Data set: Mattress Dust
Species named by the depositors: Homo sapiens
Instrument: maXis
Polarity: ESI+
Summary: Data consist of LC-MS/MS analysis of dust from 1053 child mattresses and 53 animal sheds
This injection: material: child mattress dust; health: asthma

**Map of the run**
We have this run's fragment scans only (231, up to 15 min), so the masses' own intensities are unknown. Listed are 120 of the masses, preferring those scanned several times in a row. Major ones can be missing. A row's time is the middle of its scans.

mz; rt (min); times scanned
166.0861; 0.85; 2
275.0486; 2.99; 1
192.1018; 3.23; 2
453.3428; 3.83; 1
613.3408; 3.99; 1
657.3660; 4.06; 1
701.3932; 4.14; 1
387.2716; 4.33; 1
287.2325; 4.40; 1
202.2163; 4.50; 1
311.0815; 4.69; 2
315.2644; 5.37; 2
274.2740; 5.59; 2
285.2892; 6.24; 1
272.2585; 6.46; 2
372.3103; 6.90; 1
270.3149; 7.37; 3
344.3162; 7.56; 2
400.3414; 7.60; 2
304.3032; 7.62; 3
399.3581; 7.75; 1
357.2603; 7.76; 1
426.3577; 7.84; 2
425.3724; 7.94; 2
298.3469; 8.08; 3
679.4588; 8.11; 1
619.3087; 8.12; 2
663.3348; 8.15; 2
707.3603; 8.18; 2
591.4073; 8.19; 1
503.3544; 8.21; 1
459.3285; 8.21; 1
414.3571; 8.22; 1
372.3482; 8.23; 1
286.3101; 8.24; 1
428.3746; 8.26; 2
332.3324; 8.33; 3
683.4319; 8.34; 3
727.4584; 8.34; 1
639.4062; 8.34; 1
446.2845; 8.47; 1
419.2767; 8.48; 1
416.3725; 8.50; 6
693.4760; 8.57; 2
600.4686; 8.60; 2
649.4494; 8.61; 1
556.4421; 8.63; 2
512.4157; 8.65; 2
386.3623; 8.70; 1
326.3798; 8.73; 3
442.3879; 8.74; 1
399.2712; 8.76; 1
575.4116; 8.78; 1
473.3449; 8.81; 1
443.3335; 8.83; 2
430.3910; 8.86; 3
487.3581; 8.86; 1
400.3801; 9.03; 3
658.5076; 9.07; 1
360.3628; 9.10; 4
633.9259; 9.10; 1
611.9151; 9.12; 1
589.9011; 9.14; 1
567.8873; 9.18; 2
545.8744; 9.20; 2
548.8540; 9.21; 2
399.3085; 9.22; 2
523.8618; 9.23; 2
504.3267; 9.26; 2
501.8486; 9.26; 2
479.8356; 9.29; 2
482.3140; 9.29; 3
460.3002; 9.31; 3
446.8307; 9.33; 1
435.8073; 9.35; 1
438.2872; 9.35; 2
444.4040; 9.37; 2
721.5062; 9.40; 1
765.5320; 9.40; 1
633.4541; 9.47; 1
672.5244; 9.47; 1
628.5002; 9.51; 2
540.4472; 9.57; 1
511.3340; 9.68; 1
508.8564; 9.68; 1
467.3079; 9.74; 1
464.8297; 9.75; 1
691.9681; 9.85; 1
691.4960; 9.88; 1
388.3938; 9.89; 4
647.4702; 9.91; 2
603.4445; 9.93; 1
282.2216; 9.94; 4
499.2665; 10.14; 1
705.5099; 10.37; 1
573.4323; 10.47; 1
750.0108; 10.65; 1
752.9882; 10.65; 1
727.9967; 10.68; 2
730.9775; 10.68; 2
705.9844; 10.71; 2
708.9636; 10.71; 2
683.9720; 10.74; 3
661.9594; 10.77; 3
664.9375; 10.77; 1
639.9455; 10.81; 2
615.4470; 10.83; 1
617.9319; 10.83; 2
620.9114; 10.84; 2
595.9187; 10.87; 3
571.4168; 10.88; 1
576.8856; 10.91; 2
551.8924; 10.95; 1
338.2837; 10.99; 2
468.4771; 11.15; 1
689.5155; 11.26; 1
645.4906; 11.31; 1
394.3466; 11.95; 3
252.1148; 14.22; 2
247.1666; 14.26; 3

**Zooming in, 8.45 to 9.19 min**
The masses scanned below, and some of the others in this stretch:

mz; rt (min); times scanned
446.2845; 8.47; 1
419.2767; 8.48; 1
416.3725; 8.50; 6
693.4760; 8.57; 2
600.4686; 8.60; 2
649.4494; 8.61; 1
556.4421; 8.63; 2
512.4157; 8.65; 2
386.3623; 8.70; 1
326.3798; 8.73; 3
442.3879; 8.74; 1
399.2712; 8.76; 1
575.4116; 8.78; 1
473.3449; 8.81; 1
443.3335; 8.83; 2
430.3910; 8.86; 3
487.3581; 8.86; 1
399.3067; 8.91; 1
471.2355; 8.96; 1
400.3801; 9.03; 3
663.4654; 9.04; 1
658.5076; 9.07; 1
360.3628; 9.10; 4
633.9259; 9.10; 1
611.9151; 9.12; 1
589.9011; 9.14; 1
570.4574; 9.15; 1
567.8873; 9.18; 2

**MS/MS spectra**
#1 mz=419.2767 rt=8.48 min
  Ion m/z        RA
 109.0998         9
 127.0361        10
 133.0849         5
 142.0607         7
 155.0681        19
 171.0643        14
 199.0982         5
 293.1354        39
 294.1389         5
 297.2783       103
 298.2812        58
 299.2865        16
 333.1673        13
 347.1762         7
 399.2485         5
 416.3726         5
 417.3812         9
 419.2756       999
Best ion formula, uncertain: C23H40NaO5+. This ion alone may not settle the call.
Fragment ions: 419.2756 = precursor; 333.1673 = C17H26NaO5+; 297.2783 = C19H37O2+; 293.1354 = C14H22NaO5+; 199.0982 = C10H15O4+; 155.0681 = C6H12NaO3+; 127.0361 = C4H8NaO3+

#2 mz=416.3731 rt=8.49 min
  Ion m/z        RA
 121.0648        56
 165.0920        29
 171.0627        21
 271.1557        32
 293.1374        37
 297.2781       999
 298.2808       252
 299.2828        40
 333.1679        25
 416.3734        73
Best ion formula, uncertain: C24H50NO4+.
Ranked candidates for C24H50NO4 [M]+: CCCCCCCCCCCCCCCCC(=O)OCC[N+](C)(CCO)CCO (in silico) (11%); something else (89%)
Fragment ions: 416.3734 = precursor; 297.2781 = C19H37O2+; 121.0648 = C8H9O+

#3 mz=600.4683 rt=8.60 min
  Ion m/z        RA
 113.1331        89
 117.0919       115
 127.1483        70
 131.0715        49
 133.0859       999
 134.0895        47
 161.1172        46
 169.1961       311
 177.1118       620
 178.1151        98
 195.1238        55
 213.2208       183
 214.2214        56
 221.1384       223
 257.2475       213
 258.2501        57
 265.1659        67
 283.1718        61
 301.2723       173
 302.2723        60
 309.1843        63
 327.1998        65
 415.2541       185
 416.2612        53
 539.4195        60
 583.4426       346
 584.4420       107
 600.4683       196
Tentatively Polidocanol, CCCCCCCCCCCCOCCOCCOCCOCCOCCOCCOCCOCCOCCO or a related isomer (C30H62O10, [M+NH4]+). Likely class: Organooxygen compounds.
Fragment ions: 600.4683 = precursor; 584.4420 = C29H62NO10+; 583.4426 = C30H63O10+; 539.4195 = C28H59O9+; 415.2541 = C18H39O10+; 327.1998 = C14H31O8+; 302.2723 = C17H36NO3+; 301.2723 = C18H37O3+; 265.1659 = C12H25O6+; 257.2475 = C16H33O2+; 221.1384 = C10H21O5+; 213.2208 = C14H29O+; 195.1238 = C8H19O5+; 169.1961 = C12H25+; 161.1172 = C8H17O3+; 133.0859 = C6H13O3+; 131.0715 = C6H11O3+; 127.1483 = C9H19+; 117.0919 = C6H13O2+; 113.1331 = C8H17+

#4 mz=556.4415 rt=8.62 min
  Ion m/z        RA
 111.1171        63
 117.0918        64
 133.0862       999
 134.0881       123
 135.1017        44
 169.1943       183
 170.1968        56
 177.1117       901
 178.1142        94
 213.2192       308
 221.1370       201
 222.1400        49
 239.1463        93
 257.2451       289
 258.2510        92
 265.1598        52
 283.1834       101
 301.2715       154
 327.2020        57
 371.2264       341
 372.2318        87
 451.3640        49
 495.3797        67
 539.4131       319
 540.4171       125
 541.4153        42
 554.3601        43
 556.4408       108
Tentatively Octaethylene glycol monododecyl ether, CCCCCCCCCCCCOCCOCCOCCOCCOCCOCCOCCOCCO or a related isomer (C28H58O9, [M+NH4]+). Likely class: Organooxygen compounds.
Fragment ions: 556.4408 = precursor; 539.4131 = C28H59O9+; 451.3640 = C24H51O7+; 371.2264 = C16H35O9+; 327.2020 = C14H31O8+; 301.2715 = C18H37O3+; 257.2451 = C16H33O2+; 239.1463 = C10H23O6+; 221.1370 = C10H21O5+; 213.2192 = C14H29O+; 169.1943 = C12H25+; 135.1017 = C6H15O3+; 133.0862 = C6H13O3+; 117.0918 = C6H13O2+; 111.1171 = C8H15+

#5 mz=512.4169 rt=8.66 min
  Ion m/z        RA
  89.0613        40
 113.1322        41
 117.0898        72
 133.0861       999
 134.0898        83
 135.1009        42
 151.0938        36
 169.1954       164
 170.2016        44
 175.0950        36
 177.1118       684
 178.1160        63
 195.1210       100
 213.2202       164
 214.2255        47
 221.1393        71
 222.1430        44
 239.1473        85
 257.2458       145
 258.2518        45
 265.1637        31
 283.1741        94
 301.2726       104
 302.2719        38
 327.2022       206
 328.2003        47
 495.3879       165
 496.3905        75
Tentatively Dodecylheptaglycol, CCCCCCCCCCCCOCCOCCOCCOCCOCCOCCOCCO or a related isomer (C26H54O8, [M+NH4]+).
Fragment ions: 495.3879 = C26H55O8+; 327.2022 = C14H31O8+; 283.1741 = C12H27O7+; 257.2458 = C16H33O2+; 239.1473 = C10H23O6+; 221.1393 = C10H21O5+; 213.2202 = C14H29O+; 195.1210 = C8H19O5+; 169.1954 = C12H25+; 135.1009 = C6H15O3+; 133.0861 = C6H13O3+; 117.0898 = C6H13O2+; 113.1322 = C8H17+; 89.0613 = C4H9O2+

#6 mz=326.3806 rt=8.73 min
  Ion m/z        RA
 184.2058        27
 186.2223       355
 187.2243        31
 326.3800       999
Tentatively Didecyl-dimethylammonium, CCCCCCCCCC[N+](C)(C)CCCCCCCCCC or a related isomer (C22H48N, [M]+). Likely class: Organonitrogen compounds. A better scan would help confirm this.
Fragment ions: 326.3800 = precursor; 186.2223 = C12H28N+; 184.2058 = C12H26N+

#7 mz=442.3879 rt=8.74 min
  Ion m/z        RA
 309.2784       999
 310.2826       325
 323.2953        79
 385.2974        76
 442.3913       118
Best ion formula, uncertain: C26H52NO4+. A better scan would help confirm this.
Fragment ions: 442.3913 = precursor; 323.2953 = C21H39O2+; 309.2784 = C20H37O2+

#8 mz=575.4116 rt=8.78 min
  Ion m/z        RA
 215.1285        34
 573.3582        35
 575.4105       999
Composition C29H60NaO9+; not identified further. This ion alone may not settle the call.

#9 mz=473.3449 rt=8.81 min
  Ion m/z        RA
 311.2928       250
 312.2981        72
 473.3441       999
Likely formula C24H50O7 ([M+Na]+, ion C24H50NaO7+). This ion alone may not settle the call.
Fragment ions: 473.3441 = precursor; 311.2928 = C20H39O2+

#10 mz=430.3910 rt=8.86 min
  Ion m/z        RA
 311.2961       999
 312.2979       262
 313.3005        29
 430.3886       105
Tentatively bis(2-hydroxyethyl)-methyl-(2-octadecanoyloxyethyl)azanium, CCCCCCCCCCCCCCCCCC(=O)OCC[N+](C)(CCO)CCO or a related isomer (C25H52NO4, [M]+).
Fragment ions: 430.3886 = precursor; 311.2961 = C20H39O2+

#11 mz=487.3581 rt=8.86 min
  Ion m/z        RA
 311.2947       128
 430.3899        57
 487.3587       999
Likely formula C25H52O7 ([M+Na]+, ion C25H52NaO7+). This ion alone may not settle the call.
Fragment ions: 487.3587 = precursor; 311.2947 = C20H39O2+

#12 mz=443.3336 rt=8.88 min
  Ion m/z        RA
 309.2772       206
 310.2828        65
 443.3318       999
Likely formula C23H48O6 ([M+Na]+, ion C23H48NaO6+). Likely class: Organooxygen compounds. This ion alone may not settle the call.

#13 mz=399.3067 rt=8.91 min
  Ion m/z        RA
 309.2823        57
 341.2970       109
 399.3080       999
Best ion formula, uncertain: C21H44NaO5+. This ion alone may not settle the call.

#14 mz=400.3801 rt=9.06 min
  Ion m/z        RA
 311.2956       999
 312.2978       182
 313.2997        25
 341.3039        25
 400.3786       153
Tentatively 2-hydroxyethyl-dimethyl-(2-octadecanoyloxyethyl)azanium, CCCCCCCCCCCCCCCCCC(=O)OCC[N+](C)(C)CCO or a related isomer (C24H50NO3, [M]+).
Fragment ions: 400.3786 = precursor; 311.2956 = C20H39O2+

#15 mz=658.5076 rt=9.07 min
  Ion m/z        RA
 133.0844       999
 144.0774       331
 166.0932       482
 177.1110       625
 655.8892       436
Tentatively C13-Alcohol-10-ethoxylate, CCCCCCCCCCCCCOCCOCCOCCOCCOCCOCCOCCOCCOCCOCCO or a related isomer (C33H68O11, [M+NH4]+).
Ranked candidates for C33H68O11 [M+NH4]+: C13-Alcohol-10-ethoxylate, CCCCCCCCCCCCCOCCOCCOCCOCCOCCOCCOCCOCCOCCOCCO (35%); CCCCCCCOCCOCCOCCOCCOCC(O)COCCOCCOCCOCCOCCCCCCC (3%); something else (62%)
Fragment ions: 133.0844 = C6H13O3+

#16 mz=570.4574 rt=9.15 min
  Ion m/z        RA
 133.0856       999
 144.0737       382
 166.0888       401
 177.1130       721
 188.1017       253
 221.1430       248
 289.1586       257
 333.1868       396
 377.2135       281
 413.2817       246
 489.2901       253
Composition C29H64NO9+; not identified further. A better scan would help confirm this.

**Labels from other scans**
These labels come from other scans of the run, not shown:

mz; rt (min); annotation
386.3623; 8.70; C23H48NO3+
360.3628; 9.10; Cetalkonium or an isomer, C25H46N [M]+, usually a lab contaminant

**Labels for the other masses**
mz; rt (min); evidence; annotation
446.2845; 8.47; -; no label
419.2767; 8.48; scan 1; tentatively C23H40NaO5+
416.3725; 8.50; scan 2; tentatively C24H50NO4+
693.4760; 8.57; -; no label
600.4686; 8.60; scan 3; tentatively Polidocanol or an isomer, C30H62O10 [M+NH4]+, usually a lab contaminant
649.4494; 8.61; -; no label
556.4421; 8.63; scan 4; tentatively Octaethylene glycol monododecyl ether or an isomer, C28H58O9 [M+NH4]+, usually a lab contaminant
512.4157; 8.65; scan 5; tentatively Dodecylheptaglycol or an isomer, C26H54O8 [M+NH4]+, usually a lab contaminant
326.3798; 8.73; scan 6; tentatively Didecyl-dimethylammonium or an isomer, C22H48N [M]+, usually a lab contaminant
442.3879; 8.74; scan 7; tentatively C26H52NO4+
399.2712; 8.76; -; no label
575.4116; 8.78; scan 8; probably C29H60NaO9+
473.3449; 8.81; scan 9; probably C24H50O7 [M+Na]+
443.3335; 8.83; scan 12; probably C23H48O6 [M+Na]+
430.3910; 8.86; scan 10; tentatively bis(2-hydroxyethyl)-methyl-(2-octadecanoyloxyethyl)azanium or an isomer, C25H52NO4 [M]+, usually a lab contaminant
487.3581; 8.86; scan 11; probably C25H52O7 [M+Na]+
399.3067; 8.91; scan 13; tentatively C21H44NaO5+
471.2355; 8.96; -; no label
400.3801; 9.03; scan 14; tentatively 2-hydroxyethyl-dimethyl-(2-octadecanoyloxyethyl)azanium or an isomer, C24H50NO3 [M]+, usually a lab contaminant
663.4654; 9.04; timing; probably [M+Na]+ of the molecule that gives 658.5076 (tentatively C13-Alcohol-10-ethoxylate or an isomer), usually a lab contaminant
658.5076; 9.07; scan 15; tentatively C13-Alcohol-10-ethoxylate or an isomer, C33H68O11 [M+NH4]+, usually a lab contaminant
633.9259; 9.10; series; probably a PEG-type polymer or detergent, in a series 44.026 Da apart in neutral mass
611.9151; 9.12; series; probably a PEG-type polymer or detergent, in a series 44.026 Da apart in neutral mass
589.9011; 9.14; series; probably a PEG-type polymer or detergent, in a series 44.026 Da apart in neutral mass
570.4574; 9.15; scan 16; probably C29H64NO9+
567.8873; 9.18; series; probably a PEG-type polymer or detergent, in a series 44.026 Da apart in neutral mass

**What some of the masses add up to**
- At 9.07 min, 2 masses probably come from one molecule, tentatively C13-Alcohol-10-ethoxylate or an isomer (C33H68O11), usually a lab contaminant: 658.5076 [M+NH4]+ and 663.4654 [M+Na]+.